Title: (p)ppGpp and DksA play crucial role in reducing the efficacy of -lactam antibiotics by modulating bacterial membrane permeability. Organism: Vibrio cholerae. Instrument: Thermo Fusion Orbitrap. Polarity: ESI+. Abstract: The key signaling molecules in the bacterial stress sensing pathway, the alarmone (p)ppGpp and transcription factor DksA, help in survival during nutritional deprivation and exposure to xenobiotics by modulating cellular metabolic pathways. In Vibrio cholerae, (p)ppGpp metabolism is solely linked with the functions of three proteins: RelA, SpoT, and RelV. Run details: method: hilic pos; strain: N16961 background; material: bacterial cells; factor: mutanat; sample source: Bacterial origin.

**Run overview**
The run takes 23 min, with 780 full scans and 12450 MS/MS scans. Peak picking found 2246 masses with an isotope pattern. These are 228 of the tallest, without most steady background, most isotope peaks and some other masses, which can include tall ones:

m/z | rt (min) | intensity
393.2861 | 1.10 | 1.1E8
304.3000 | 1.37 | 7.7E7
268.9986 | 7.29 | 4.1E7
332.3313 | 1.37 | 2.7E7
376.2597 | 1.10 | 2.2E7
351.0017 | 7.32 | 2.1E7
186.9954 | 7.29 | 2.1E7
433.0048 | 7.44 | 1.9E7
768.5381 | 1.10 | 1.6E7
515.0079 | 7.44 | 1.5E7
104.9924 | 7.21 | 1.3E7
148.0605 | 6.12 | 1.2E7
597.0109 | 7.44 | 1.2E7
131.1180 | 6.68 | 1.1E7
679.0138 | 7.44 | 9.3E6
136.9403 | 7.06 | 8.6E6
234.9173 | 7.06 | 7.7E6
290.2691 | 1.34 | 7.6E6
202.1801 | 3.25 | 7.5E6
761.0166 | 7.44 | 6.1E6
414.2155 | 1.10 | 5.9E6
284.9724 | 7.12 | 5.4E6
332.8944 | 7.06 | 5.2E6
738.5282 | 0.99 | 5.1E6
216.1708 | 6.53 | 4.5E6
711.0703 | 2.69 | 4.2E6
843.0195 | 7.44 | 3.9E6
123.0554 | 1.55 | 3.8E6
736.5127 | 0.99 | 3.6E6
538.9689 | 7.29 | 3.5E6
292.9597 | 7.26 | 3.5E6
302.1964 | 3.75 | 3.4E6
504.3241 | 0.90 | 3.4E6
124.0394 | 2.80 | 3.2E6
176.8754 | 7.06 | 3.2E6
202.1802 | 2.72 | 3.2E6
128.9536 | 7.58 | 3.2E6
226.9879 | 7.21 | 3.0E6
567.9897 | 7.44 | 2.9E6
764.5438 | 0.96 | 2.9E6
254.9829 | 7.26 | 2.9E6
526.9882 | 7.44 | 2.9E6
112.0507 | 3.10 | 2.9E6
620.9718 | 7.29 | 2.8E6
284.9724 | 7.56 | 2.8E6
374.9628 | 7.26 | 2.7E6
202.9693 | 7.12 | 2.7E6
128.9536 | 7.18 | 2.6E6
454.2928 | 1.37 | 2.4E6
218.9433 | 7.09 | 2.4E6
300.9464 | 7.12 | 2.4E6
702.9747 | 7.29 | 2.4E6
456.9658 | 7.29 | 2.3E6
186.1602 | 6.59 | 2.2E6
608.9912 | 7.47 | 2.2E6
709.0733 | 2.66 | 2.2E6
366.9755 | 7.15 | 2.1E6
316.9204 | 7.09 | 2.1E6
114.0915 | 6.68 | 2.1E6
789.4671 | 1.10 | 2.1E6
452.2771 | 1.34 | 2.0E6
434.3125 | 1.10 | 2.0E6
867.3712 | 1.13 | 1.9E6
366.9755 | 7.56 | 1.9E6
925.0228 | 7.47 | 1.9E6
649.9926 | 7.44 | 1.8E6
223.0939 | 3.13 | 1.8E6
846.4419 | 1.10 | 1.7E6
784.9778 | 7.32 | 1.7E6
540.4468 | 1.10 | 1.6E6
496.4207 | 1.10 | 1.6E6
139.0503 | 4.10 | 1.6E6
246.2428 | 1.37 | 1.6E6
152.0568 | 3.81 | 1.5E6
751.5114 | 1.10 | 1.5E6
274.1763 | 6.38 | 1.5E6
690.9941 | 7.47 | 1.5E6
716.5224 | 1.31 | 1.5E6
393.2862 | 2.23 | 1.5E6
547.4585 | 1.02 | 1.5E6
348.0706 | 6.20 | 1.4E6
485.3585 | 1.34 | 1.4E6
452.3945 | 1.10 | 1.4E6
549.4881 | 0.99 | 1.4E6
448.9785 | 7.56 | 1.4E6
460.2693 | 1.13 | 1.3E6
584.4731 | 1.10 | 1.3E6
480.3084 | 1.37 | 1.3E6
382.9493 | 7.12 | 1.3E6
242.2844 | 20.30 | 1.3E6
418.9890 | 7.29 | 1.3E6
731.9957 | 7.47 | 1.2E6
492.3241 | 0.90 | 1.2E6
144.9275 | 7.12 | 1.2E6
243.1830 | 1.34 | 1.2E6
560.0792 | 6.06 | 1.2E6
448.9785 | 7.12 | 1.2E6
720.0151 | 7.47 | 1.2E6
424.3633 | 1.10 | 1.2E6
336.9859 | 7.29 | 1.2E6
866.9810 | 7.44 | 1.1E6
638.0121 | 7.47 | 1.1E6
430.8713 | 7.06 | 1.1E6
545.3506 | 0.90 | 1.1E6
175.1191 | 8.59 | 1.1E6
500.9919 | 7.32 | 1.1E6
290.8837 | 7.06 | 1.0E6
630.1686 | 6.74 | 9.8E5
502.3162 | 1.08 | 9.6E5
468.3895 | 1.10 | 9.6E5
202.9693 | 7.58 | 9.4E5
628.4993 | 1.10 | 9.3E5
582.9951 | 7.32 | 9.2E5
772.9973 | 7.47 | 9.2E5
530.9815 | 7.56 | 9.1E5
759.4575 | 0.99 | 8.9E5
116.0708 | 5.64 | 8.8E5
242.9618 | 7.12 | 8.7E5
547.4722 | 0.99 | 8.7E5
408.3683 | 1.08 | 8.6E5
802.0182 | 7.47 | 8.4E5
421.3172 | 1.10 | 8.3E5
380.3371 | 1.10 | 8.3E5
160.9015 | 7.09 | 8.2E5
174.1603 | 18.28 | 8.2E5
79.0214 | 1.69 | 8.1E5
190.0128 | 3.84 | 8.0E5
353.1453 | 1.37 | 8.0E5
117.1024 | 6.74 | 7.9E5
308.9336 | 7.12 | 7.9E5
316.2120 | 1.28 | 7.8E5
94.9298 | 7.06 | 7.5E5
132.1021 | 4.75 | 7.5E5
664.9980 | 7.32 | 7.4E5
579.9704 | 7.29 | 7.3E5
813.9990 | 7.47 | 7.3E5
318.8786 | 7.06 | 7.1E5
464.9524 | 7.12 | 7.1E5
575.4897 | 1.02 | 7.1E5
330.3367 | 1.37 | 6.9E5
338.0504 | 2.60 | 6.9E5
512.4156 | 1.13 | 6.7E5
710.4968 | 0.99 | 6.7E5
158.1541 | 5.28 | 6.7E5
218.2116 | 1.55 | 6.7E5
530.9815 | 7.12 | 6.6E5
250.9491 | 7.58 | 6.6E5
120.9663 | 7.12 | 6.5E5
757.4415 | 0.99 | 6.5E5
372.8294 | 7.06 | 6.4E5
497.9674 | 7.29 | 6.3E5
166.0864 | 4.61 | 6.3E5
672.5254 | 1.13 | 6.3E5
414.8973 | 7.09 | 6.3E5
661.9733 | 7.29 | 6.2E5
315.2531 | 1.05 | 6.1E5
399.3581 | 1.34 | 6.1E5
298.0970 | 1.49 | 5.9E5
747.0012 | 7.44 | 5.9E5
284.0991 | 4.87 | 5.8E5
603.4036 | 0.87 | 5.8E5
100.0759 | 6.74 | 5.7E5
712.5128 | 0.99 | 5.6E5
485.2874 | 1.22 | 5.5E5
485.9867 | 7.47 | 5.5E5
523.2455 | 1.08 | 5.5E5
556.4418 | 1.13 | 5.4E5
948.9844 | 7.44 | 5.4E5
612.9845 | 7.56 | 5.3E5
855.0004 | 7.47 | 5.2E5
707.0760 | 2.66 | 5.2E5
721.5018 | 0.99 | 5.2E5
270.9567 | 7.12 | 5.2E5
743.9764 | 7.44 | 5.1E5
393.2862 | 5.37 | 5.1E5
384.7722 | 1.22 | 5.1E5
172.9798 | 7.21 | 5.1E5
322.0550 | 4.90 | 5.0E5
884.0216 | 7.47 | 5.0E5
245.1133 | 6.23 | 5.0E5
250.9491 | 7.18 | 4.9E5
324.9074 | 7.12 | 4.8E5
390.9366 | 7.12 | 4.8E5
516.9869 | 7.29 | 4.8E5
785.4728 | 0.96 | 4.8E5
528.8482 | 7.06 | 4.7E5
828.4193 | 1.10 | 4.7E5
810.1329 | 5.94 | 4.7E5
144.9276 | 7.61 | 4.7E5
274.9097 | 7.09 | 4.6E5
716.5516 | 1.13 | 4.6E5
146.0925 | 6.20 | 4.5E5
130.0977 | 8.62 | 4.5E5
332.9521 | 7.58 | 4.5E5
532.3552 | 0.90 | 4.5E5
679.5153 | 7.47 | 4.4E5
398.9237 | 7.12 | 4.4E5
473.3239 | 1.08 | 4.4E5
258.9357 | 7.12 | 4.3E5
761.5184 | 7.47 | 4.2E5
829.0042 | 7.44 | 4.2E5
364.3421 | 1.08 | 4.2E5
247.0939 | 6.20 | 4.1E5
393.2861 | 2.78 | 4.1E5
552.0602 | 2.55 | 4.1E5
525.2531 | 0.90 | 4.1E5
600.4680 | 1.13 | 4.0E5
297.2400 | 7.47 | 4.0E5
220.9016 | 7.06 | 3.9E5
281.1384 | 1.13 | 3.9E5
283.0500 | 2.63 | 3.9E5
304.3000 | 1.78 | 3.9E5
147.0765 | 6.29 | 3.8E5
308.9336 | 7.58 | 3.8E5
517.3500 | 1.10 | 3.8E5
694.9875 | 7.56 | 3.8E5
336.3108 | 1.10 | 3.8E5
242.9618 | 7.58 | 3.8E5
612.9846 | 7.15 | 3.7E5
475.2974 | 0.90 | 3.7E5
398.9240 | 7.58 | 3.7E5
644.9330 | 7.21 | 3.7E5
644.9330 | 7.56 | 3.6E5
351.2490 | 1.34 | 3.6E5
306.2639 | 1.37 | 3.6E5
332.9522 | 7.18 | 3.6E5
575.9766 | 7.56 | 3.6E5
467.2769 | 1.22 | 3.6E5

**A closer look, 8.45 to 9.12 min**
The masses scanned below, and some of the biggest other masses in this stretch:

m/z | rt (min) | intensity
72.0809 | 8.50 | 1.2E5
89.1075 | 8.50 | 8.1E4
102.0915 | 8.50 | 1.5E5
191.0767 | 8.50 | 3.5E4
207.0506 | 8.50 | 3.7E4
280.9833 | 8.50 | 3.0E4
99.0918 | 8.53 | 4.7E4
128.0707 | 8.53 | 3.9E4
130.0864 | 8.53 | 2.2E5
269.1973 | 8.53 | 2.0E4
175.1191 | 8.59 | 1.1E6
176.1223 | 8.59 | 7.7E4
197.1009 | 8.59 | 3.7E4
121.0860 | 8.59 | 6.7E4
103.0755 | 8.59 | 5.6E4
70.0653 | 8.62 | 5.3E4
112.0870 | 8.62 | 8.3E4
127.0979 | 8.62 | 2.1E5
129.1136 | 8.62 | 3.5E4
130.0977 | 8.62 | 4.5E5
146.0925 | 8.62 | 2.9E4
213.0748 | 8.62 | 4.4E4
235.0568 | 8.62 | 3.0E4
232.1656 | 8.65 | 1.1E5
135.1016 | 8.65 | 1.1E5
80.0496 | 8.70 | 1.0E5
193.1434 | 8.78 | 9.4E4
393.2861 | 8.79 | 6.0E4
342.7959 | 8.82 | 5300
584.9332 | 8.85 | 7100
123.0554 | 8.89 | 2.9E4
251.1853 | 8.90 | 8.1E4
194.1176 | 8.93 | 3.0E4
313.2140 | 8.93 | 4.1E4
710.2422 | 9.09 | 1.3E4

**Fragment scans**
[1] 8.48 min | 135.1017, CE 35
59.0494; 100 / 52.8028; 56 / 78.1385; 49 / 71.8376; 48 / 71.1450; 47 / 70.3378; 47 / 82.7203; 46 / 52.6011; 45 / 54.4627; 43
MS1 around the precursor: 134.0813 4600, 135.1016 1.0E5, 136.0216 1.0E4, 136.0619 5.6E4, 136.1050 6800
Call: Ion formula C6H15O3+; adduct and structure open. A better scan would help confirm this. Much of the strong signal is not assigned to this ion.

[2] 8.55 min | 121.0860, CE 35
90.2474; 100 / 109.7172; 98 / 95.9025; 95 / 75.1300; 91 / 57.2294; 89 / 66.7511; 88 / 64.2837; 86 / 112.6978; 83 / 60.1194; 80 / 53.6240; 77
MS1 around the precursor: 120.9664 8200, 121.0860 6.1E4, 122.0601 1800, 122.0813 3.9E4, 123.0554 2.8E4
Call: Ion formula probably C5H13O3+. A better scan would help confirm this. Much of the strong signal is not assigned to this ion.

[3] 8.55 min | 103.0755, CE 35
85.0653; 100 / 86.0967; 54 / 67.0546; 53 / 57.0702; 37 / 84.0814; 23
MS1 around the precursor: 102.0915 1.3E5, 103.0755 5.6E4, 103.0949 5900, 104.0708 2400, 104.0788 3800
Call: Mass differences fit H2O to 85.0653, 2 H2O to 67.0546, CH2O2 to 57.0702.

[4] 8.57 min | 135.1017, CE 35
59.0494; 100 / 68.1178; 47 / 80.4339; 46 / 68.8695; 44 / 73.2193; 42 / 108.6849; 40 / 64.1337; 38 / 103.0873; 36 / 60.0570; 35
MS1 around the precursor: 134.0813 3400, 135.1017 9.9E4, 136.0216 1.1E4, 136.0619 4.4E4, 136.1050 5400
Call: C6H15O3+; most likely C6H14O3 as [M+H]+. No structure assigned. Much of the strong signal is not assigned to this ion.

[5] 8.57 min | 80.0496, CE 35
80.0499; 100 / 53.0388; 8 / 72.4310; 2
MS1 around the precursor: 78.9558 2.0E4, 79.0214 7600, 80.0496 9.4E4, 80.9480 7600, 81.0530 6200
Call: Ion formula C5H6N+; adduct and structure open. A better scan would help confirm this.
Assigned peaks:
53.0388: C4H5+ (loss of HCN)
80.0499: C5H6N+ precursor

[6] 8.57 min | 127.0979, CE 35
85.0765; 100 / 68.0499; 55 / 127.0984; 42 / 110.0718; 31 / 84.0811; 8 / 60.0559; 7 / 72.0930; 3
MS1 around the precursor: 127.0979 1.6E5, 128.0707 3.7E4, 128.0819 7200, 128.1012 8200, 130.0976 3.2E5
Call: C5H11N4+; most likely C5H10N4 as [M+H]+. No structure assigned.
Ranked candidates for C5H10N4 [M+H]+:
2-(3-cyanopropyl)guanidine, N#CCCCN=C(N)N, p=0.32
5-methyl-4,5-dihydropyrimidine-2,6-diamine, CC1CN=C(N)N=C1N, p=0.05
5,5-dimethyl-2H-1,2,4-triazin-3-amine, CC1(C)C=NNC(N)=N1, p=0.04
N=C(N)N1CCCC1=N (in silico), p=0.03
not listed, p=0.56
Assigned peaks:
68.0499: C4H6N+ (loss of CH5N3)
85.0765: C4H9N2+ (loss of CH2N2)
110.0718: C5H8N3+ (loss of NH3)
127.0984: C5H11N4+ precursor

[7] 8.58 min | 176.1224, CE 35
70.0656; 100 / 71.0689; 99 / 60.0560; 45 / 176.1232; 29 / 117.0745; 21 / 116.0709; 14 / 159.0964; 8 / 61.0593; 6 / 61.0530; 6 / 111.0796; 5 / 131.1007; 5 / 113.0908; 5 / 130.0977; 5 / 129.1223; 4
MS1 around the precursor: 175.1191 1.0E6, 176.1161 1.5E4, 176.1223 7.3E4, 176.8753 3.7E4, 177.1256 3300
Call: [M+H]+ of C6H14N4O2; best candidate, uncertain: Arginine, NC(N)=NCCCC(N)C(=O)O. Class: Carboxylic acids and derivatives. What was isolated is the M+1 isotope of that ion.

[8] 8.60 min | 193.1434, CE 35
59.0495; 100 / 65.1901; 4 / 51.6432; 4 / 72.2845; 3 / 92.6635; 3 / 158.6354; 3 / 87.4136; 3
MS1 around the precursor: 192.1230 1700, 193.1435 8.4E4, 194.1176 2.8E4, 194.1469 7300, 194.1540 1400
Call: C9H21O4+; most likely C9H20O4 as [M+H]+. No structure assigned. Class: Organooxygen compounds. A better scan would help confirm this.
Ranked candidates for C9H20O4 [M+H]+:
2-[2-(2-hydroxypropoxy)propoxy]propan-1-ol, CC(O)COC(C)COC(C)CO, p=0.17
1-[2-(2-hydroxypropoxy)propoxy]propan-2-ol, CC(O)COCC(C)OCC(C)O, p=0.09
3-[3-(3-hydroxypropoxy)propoxy]propan-1-ol, OCCCOCCCOCCCO, p=0.06
not listed, p=0.68
Assigned peaks:
59.0495: C3H7O+

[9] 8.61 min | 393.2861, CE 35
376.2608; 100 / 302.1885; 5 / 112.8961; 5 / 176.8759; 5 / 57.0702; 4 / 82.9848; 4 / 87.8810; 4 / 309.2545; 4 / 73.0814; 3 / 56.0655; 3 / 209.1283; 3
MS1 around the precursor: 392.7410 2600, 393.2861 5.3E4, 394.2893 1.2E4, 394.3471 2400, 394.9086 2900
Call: [M+NH4]+ of C21H33N3O3; a weak lead is CC(C)(C)C(=O)Nc1cc(NC(=O)C(C)(C)C)cc(NC(=O)C(C)(C)C)c1 or something close to it. Class: Benzene and substituted derivatives.
Ranked candidates for C21H33N3O3 [M+NH4]+:
CC(C)(C)C(=O)Nc1cc(NC(=O)C(C)(C)C)cc(NC(=O)C(C)(C)C)c1, p=0.42
not listed, p=0.58
Assigned peaks:
57.0702: C4H9+
376.2608: C21H34N3O3+ (loss of NH3)

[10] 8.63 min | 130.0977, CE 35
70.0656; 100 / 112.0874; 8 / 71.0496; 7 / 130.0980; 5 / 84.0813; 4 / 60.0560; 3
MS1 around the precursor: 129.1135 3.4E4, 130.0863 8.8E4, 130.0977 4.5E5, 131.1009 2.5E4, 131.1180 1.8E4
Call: Ion formula C5H12N3O+; adduct and structure open. Possibly formed in the source.
Assigned peaks:
70.0656: C4H8N+ (loss of CH4N2O)
71.0496: C4H7O+ (loss of CH5N3)
112.0874: C5H10N3+ (loss of H2O)
130.0980: C5H12N3O+ precursor

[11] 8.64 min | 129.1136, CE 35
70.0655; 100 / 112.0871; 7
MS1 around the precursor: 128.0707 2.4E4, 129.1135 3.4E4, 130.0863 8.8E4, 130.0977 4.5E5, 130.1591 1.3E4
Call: C5H13N4+; most likely C5H12N4 as [M+H]+. No structure assigned. Class: Organonitrogen compounds.
Assigned peaks:
70.0655: C4H8N+ (loss of CH5N3)
112.0871: C5H10N3+ (loss of NH3)

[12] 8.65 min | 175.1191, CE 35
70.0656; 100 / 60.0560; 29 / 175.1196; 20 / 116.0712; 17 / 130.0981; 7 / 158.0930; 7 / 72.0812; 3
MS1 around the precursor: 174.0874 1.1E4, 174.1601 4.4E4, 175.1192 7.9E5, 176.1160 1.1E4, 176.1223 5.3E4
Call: Neutral formula C6H14N4O2 ([M+H]+); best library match Arginine, SMILES N=C(N)NCCCC(N)C(=O)O. Class: Organic acids and derivatives / Carboxylic acids and derivatives.
Assigned peaks:
70.0656: C4H8N+
72.0812: C4H10N+
116.0712: C5H10NO2+ (loss of CH5N3)
130.0981: C5H12N3O+ (loss of CH3NO)
158.0930: C6H12N3O2+ (loss of NH3)
175.1196: C6H15N4O2+ precursor

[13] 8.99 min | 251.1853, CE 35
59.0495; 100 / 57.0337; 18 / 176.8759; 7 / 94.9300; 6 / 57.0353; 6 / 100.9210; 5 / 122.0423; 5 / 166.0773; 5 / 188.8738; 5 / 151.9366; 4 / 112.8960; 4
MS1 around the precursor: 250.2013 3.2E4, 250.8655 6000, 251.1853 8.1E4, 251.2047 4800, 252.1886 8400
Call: C12H27O5+; most likely C12H26O5 as [M+H]+. No structure assigned. Class: Organooxygen compounds. A better scan would help confirm this.
Ranked candidates for C12H26O5 [M+H]+:
Tetrapropylene glycol, CC(O)COC(C)COC(C)COC(C)CO, p=0.48
CC(O)COCC(C)OC(C)COCC(C)O, p=0.06
1-[2-[2-(2-hydroxypropoxy)propoxy]propoxy]propan-2-ol, CC(O)COCC(C)OCC(C)OCC(C)O, p=0.05
3-[3-[3-(3-hydroxypropoxy)propoxy]propoxy]propan-1-ol, OCCCOCCCOCCCOCCCO, p=0.03
not listed, p=0.38
Assigned peaks:
57.0337: C3H5O+
59.0495: C3H7O+

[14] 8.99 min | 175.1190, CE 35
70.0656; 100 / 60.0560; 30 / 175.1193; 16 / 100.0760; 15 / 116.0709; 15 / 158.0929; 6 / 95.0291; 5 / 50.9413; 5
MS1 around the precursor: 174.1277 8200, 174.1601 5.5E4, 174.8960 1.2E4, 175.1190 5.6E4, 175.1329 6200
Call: [M+H]+ of C6H14N4O2; best candidate, uncertain: Arginine, NC(N)=NCCCC(N)C(=O)O. Class: Carboxylic acids and derivatives.
Ranked candidates for C6H14N4O2 [M+H]+:
Arginine, NC(N)=NCCCC(N)C(=O)O, p=0.66
not listed, p=0.34
Assigned peaks:
70.0656: C4H8N+
100.0760: C5H10NO+ (loss of CH5N3O)
116.0709: C5H10NO2+ (loss of CH5N3)
158.0929: C6H12N3O2+ (loss of NH3)
175.1193: C6H15N4O2+ precursor

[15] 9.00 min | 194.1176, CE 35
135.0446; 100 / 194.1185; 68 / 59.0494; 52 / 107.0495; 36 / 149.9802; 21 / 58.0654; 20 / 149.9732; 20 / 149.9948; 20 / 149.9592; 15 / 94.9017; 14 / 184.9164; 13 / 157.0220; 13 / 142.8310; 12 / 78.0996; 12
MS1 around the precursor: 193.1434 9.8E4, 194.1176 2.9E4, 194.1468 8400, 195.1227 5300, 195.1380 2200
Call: Ion formula C11H16NO2+; adduct and structure open.
Ranked candidates for C11H16NO2 [M]+:
(4-carboxyphenyl)methyl-trimethylazanium, C[N+](C)(C)Cc1ccc(C(=O)O)cc1, p=0.30
not listed, p=0.70
Assigned peaks:
58.0654: C3H8N+
59.0494: C3H7O+
107.0495: C7H7O+ (loss of C4H9NO)
135.0446: C8H7O2+ (loss of C3H9N)
194.1185: C11H16NO2+ precursor

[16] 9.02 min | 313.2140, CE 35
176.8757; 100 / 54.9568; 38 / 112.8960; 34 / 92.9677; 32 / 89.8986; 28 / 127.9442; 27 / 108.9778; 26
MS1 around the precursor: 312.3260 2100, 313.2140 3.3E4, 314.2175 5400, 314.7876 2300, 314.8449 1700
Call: Ion formula C16H34KO3+; adduct and structure open. This ion alone may not settle the call. Much of the strong signal is not assigned to this ion.

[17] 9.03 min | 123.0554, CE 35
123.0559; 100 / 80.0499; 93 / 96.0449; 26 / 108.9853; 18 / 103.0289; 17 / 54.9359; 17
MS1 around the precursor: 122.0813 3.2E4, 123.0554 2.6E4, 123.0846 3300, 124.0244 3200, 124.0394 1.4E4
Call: [M+H]+ of C6H6N2O; a weak lead is Isonicotinamide, NC(=O)c1ccncc1 or something close to it.
Assigned peaks:
80.0499: C5H6N+ (loss of HNCO)
96.0449: C5H6NO+ (loss of HCN)
123.0559: C6H7N2O+ precursor

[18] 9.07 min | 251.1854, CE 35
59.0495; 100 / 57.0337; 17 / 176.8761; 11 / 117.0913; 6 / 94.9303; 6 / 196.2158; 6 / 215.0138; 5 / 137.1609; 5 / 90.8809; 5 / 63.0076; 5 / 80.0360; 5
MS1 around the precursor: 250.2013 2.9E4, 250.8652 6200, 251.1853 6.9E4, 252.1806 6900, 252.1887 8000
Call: [M+H]+ of C12H26O5; best candidate, uncertain: Tetrapropylene glycol, CC(O)COC(C)COC(C)COC(C)CO. Class: Organooxygen compounds.
Ranked candidates for C12H26O5 [M+H]+:
Tetrapropylene glycol, CC(O)COC(C)COC(C)COC(C)CO, p=0.52
CC(O)COC(C)COCC(C)OCC(C)O, p=0.06
1-[2-[2-(2-hydroxypropoxy)propoxy]propoxy]propan-2-ol, CC(O)COCC(C)OCC(C)OCC(C)O, p=0.05
CC(O)COCC(C)OC(C)COCC(C)O, p=0.05
3-[3-[3-(3-hydroxypropoxy)propoxy]propoxy]propan-1-ol, OCCCOCCCOCCCOCCCO, p=0.05
not listed, p=0.27
Assigned peaks:
57.0337: C3H5O+
59.0495: C3H7O+
63.0076: CH3O3+
117.0913: C6H13O2+

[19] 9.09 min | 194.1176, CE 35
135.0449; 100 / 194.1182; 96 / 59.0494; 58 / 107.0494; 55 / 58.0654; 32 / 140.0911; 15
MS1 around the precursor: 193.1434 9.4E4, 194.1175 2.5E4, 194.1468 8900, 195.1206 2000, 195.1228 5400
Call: Ion formula C11H16NO2+; adduct and structure open.
Ranked candidates for C11H16NO2 [M]+:
(4-carboxyphenyl)methyl-trimethylazanium, C[N+](C)(C)Cc1ccc(C(=O)O)cc1, p=0.33
not listed, p=0.67
Assigned peaks:
58.0654: C3H8N+
59.0494: C3H7O+
107.0494: C7H7O+ (loss of C4H9NO)
135.0449: C8H7O2+ (loss of C3H9N)
194.1182: C11H16NO2+ precursor

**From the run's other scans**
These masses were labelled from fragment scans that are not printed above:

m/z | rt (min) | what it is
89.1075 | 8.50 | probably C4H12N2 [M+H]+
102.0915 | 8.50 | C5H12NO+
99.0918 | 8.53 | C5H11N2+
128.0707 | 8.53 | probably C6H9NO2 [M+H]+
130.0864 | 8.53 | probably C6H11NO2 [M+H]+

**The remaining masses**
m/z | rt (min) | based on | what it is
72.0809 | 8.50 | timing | probably [M+H-NH3]+ of the molecule that gives 89.1075 (C4H12N2)
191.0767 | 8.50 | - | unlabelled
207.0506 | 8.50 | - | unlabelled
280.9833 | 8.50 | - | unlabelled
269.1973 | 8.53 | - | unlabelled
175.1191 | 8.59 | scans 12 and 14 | putatively Arginine, C6H14N4O2 [M+H]+
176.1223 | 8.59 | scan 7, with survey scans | probably an isotope peak of 175.1191
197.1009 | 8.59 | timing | probably [M+Na]+ of the molecule that gives 175.1191 (putatively Arginine)
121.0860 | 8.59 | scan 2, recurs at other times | tentatively C5H13O3+ (the spectrum may be mixed) (perhaps background, or a peak's tail)
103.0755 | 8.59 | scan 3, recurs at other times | unlabelled (perhaps background, or a peak's tail)
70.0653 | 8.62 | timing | probably an in-source fragment of the molecule that gives 175.1191 (putatively Arginine)
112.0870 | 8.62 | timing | probably [M+H-NH3]+ of the molecule that gives 129.1136 (C5H12N4)
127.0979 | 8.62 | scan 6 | probably C5H10N4 [M+H]+
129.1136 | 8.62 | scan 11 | probably C5H12N4 [M+H]+
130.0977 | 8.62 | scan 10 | C5H12N3O+
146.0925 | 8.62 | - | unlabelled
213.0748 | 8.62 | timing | probably [M+K]+ of the molecule that gives 175.1191 (putatively Arginine)
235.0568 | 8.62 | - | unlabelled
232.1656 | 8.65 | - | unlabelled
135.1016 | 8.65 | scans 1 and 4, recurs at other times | probably C6H14O3 [M+H]+ (the spectrum may be mixed) (perhaps background, or a peak's tail)
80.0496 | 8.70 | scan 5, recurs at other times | probably C5H6N+ (perhaps background, or a peak's tail)
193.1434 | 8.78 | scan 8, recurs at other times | probably C9H20O4 [M+H]+ (perhaps background, or a peak's tail)
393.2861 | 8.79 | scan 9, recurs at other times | tentatively CC(C)(C)C(=O)Nc1cc(NC(=O)C(C)(C)C)cc(NC(=O)C(C)(C)C)c1 or an isomer, C21H33N3O3 [M+NH4]+, usually a lab contaminant (perhaps background, or a peak's tail)
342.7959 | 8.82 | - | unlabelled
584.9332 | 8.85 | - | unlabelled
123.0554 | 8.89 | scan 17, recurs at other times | tentatively Isonicotinamide or an isomer, C6H6N2O [M+H]+ (perhaps background, or a peak's tail)
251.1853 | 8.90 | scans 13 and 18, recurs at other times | tentatively Tetrapropylene glycol, C12H26O5 [M+H]+, usually a lab contaminant (perhaps background, or a peak's tail)
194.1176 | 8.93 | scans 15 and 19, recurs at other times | C11H16NO2+ (perhaps background, or a peak's tail)
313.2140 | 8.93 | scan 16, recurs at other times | probably C16H34KO3+ (the spectrum may be mixed) (perhaps background, or a peak's tail)
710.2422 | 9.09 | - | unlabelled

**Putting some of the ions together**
- At 8.50 min, 2 masses probably come from one molecule, C4H12N2: 89.1075 [M+H]+ and 72.0809 [M+H-NH3]+.
- At 8.59 min, 4 masses probably come from one molecule, putatively Arginine (C6H14N4O2): 175.1191 [M+H]+, 197.1009 [M+Na]+, 213.0748 [M+K]+ and 70.0653 fragment.
- At 8.62 min, 2 masses probably come from one molecule, C5H12N4: 129.1136 [M+H]+ and 112.0870 [M+H-NH3]+.